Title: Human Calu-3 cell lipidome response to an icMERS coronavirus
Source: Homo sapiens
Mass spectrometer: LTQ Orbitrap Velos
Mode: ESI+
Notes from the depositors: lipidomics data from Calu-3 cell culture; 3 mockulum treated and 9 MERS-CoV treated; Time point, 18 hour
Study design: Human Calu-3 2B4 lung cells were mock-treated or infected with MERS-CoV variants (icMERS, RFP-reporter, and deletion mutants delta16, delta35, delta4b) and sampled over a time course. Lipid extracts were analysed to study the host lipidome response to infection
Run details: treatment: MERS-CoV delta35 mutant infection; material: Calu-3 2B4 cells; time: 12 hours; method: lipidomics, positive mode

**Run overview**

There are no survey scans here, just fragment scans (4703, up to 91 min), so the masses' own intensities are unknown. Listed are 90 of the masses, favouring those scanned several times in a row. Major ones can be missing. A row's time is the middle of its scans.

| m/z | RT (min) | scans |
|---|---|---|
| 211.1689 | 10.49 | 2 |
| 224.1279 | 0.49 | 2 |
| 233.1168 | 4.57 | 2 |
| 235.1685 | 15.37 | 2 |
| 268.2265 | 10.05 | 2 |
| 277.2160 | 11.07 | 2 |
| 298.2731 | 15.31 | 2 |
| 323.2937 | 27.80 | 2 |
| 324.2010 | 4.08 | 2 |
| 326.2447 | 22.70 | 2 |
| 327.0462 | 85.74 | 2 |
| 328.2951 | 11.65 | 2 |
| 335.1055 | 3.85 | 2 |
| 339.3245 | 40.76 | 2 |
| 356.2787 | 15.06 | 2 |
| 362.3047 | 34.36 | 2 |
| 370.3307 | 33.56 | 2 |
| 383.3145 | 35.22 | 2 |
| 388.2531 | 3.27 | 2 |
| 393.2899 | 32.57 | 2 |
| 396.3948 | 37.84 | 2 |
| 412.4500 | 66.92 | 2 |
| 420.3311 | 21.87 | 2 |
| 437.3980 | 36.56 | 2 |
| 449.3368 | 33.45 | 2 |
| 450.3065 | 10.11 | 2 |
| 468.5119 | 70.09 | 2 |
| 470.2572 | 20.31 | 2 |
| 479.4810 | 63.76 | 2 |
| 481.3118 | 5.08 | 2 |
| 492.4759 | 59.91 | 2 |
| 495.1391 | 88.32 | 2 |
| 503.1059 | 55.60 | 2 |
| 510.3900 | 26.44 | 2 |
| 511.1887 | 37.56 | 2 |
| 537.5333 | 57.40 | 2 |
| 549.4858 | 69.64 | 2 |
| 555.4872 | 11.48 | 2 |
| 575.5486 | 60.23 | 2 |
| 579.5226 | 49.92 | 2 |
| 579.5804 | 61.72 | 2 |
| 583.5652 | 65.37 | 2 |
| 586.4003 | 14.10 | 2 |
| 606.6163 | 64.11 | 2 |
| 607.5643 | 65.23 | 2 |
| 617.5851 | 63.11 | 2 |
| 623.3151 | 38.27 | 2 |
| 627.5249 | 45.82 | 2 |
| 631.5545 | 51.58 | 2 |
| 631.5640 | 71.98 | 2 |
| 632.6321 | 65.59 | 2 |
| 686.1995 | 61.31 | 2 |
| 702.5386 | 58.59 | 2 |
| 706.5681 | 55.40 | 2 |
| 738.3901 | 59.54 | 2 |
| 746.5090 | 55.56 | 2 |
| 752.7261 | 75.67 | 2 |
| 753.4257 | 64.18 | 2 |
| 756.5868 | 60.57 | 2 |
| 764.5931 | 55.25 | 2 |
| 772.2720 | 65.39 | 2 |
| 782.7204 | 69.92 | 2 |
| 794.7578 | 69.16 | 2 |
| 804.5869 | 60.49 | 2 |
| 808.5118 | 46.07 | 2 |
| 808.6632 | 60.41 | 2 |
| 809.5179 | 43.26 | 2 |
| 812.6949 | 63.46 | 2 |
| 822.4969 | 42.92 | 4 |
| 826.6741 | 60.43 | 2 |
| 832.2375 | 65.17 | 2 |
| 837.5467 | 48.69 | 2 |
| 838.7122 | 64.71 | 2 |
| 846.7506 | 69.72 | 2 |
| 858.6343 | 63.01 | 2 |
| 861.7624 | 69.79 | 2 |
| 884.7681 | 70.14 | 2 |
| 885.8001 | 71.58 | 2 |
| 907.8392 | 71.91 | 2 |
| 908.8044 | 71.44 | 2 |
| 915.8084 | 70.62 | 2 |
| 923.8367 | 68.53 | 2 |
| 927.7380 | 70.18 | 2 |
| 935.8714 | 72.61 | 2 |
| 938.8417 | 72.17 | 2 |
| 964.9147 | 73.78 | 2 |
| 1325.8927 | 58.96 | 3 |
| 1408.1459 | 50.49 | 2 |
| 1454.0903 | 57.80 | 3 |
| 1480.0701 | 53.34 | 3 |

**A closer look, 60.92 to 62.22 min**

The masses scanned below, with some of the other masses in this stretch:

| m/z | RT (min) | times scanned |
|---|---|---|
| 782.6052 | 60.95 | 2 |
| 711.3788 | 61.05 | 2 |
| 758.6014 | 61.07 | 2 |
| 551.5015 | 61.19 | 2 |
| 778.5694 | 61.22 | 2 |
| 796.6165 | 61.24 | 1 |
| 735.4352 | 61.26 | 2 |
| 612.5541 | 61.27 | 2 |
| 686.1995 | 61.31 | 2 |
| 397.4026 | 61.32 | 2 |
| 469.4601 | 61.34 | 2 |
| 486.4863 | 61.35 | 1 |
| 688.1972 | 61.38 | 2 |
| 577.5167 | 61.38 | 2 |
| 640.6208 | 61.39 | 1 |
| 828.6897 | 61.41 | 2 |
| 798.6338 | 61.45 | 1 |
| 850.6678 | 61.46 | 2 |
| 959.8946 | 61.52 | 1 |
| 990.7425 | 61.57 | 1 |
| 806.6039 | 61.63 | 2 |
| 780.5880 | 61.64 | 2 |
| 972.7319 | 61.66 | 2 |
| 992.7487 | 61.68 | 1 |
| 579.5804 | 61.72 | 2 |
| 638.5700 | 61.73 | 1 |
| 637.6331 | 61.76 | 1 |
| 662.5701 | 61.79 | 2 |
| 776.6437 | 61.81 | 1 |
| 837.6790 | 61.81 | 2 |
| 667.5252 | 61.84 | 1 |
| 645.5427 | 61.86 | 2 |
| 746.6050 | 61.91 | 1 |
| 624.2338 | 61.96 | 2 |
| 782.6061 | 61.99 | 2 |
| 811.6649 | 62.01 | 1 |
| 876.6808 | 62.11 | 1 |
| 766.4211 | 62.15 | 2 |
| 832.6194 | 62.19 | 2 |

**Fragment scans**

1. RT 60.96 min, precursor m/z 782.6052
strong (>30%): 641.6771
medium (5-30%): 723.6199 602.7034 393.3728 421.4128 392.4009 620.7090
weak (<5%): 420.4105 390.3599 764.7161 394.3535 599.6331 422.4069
Ion formula probably C45H85NO7P+. This scan alone may not settle the call. Much of the strong signal is not assigned to this ion.

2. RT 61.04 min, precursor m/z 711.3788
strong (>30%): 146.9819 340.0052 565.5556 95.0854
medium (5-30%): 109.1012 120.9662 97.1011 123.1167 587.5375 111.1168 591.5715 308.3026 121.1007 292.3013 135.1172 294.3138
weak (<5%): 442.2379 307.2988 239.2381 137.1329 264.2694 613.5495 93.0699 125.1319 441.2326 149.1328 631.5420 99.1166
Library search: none. No formula scored well. Fragments with one fitting formula: 135.1172 C10H15+, 123.1167 C9H15+, 121.1007 C9H13+, 111.1168 C8H15+, 109.1012 C8H13+, 97.1011 C7H13+, 95.0854 C7H11+.

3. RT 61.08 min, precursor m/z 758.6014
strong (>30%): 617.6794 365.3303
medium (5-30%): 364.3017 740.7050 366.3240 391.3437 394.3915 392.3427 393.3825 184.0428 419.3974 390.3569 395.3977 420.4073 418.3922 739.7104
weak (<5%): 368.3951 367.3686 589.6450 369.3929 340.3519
Ion formula probably C43H85NO7P+. This scan alone may not settle the call. Much of the strong signal is not assigned to this ion.

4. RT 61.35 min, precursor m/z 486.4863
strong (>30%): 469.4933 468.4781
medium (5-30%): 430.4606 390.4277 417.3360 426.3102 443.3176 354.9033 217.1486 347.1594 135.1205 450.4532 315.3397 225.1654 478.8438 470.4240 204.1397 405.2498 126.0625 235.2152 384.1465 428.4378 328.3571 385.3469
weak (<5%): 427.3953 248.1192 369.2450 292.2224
Ion formula probably C30H64NO3+.

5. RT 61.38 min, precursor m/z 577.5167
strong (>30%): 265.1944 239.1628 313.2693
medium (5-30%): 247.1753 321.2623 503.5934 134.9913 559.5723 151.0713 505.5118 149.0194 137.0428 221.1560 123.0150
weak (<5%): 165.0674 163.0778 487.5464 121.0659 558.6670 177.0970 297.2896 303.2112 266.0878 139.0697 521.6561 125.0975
The ion is C37H69O4+. This scan alone may not settle the call.

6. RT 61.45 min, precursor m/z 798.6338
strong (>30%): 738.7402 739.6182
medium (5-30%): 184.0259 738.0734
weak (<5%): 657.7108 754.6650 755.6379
Ion formula probably C46H89NO7P+. This scan alone may not settle the call. Much of the strong signal is not assigned to this ion.

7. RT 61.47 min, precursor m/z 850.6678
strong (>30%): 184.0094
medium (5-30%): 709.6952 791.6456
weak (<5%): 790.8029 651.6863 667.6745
Ion formula probably C50H93NO7P+. This scan alone may not settle the call.

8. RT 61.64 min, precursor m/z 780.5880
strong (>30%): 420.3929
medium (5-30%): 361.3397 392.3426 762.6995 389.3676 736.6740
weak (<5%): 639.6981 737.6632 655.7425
The ion is C45H83NO7P+. This scan alone may not settle the call.

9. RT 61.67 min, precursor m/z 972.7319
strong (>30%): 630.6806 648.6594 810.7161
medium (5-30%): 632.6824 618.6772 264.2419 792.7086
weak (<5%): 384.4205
The ion is C54H102NO13+. Likely class: Sphingolipids. This scan alone may not settle the call.
Fragment ions:
  648.6594 = C47H84+•
  792.7086 = C49H94NO6+
  810.7161 = C49H96NO7+

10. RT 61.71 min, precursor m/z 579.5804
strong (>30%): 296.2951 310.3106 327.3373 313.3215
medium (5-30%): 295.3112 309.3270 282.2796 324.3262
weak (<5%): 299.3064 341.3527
[M+H]+ of C37H74N2O2; probably N-[2-(heptadecanoylamino)ethyl]octadecanamide, CCCCCCCCCCCCCCCCCC(=O)NCCNC(=O)CCCCCCCCCCCCCCCC or a near isomer.
Fragment ions:
  282.2796 = C18H36NO+
  295.3112 = C19H39N2+
  296.2951 = C19H38NO+
  309.3270 = C20H41N2+
  310.3106 = C20H40NO+
  313.3215 = C19H41N2O+
  324.3262 = C21H42NO+
  327.3373 = C20H43N2O+

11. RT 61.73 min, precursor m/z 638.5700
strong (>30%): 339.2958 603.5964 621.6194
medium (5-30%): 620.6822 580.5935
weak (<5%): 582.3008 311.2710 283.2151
The ion is C39H76NO5+. This scan alone may not settle the call. Much of the strong signal is not assigned to this ion.

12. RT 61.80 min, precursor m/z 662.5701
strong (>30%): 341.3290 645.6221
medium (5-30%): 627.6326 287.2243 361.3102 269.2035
The ion is C41H76NO5+. Likely class: Glycerolipids. This scan alone may not settle the call.
Fragment ions:
  287.2243 = C19H29NO+•
  361.3102 = C24H41O2+

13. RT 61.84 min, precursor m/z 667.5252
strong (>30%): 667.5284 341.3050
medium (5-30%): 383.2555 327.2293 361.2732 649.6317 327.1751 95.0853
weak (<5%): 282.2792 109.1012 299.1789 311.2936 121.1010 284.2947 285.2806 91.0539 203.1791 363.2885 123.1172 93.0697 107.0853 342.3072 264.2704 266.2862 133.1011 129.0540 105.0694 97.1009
Ion formula probably C41H72NaO5+.
Fragment ions:
  91.0539 = C7H7+
  93.0697 = C7H9+
  95.0853 = C7H11+
  97.1009 = C7H13+
  105.0694 = C8H9+
  107.0853 = C8H11+
  109.1012 = C8H13+
  121.1010 = C9H13+
  123.1172 = C9H15+
  129.0540 = C6H9O3+
  133.1011 = C10H13+
  203.1791 = C15H23+
  311.2936 = C20H39O2+
  327.2293 = C20H32NaO2+
  341.3050 = C21H41O3+
  383.2555 = C23H36NaO3+
  667.5284 = precursor

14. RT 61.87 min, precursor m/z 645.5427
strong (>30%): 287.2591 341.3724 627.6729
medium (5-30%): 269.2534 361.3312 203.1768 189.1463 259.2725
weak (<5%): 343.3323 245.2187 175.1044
Ion formula probably C41H73O5+. This scan alone may not settle the call. Much of the strong signal is not assigned to this ion.

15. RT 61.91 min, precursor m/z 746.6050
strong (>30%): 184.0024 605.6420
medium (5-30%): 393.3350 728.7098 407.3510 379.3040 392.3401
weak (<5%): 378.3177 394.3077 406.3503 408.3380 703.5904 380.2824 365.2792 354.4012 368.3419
Ion formula probably C42H85NO7P+.

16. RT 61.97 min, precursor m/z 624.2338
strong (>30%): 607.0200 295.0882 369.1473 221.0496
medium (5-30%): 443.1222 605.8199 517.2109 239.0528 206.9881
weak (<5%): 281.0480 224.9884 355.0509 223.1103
Reads as siloxane background ion. This scan alone may not settle the call.

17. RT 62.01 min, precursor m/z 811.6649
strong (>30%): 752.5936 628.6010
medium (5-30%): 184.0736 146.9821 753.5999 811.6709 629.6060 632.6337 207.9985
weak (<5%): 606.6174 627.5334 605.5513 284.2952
Likely the lipid SM 40:0;O2 (C45H93N2O6P, [M+Na]+). This scan alone may not settle the call.
Fragment ions:
  146.9821 = C2H5NaO4P+
  207.9985 = C3H8NNaO6P+
  752.5936 = C42H84NNaO6P+
  811.6709 = precursor

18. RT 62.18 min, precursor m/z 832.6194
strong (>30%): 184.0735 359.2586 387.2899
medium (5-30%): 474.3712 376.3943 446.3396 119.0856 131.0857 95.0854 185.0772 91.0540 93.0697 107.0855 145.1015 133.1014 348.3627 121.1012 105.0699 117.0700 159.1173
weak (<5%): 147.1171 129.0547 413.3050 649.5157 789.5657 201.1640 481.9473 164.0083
Ion formula probably C49H87NO7P+.
Fragment ions:
  91.0540 = C7H7+
  93.0697 = C7H9+
  95.0854 = C7H11+
  105.0699 = C8H9+
  107.0855 = C8H11+
  117.0700 = C9H9+
  119.0856 = C9H11+
  121.1012 = C9H13+
  129.0547 = C6H9O3+
  131.0857 = C10H11+
  133.1014 = C10H13+
  145.1015 = C11H13+
  147.1171 = C11H15+
  159.1173 = C12H15+
  184.0735 = C5H15NO4P+
  348.3627 = C24H46N+
  359.2586 = C23H35O3+
  376.3943 = C26H50N+
  387.2899 = C25H39O3+
  446.3396 = C24H49NO4P+
  474.3712 = C26H53NO4P+
  649.5157 = C36H74O7P+

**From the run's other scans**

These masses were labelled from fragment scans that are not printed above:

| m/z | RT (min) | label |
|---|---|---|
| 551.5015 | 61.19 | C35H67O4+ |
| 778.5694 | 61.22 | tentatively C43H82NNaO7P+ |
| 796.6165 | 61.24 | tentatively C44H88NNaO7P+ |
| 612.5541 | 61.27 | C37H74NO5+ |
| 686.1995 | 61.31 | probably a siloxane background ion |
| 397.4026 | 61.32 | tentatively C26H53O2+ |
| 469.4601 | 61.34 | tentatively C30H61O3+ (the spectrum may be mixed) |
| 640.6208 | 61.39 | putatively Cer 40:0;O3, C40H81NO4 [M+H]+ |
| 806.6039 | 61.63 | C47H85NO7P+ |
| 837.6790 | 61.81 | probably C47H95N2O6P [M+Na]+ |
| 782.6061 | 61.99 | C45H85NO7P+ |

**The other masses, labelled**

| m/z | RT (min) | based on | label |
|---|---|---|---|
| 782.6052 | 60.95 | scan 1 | tentatively C45H85NO7P+ (the spectrum may be mixed) |
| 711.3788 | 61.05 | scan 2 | unknown |
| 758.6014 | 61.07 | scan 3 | tentatively C43H85NO7P+ (the spectrum may be mixed) |
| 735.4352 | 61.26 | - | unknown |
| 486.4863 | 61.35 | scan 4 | tentatively C30H64NO3+ |
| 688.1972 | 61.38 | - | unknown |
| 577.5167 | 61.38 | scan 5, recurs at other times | probably C37H69O4+ (perhaps background, or a peak's tail) |
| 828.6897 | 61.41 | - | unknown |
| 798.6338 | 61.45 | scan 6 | tentatively C46H89NO7P+ (the spectrum may be mixed) |
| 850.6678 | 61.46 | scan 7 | tentatively C50H93NO7P+ |
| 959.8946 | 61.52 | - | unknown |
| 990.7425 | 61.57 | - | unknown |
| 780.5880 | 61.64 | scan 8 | probably C45H83NO7P+ |
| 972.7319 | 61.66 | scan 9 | probably C54H102NO13+ |
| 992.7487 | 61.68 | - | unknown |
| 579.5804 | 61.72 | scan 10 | likely N-[2-(heptadecanoylamino)ethyl]octadecanamide or an isomer, C37H74N2O2 [M+H]+, usually a lab contaminant |
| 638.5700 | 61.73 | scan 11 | probably C39H76NO5+ (the spectrum may be mixed) |
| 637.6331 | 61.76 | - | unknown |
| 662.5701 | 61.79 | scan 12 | probably C41H76NO5+ |
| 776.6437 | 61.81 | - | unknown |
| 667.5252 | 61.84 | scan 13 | tentatively C41H72NaO5+ |
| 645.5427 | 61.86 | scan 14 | tentatively C41H73O5+ (the spectrum may be mixed) |
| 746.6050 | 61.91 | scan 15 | tentatively C42H85NO7P+ |
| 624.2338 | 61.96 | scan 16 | probably a siloxane background ion |
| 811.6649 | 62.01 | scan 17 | likely SM 40:0;O2, C45H93N2O6P [M+Na]+ |
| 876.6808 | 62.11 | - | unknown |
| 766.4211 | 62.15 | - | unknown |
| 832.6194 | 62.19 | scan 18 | tentatively C49H87NO7P+ |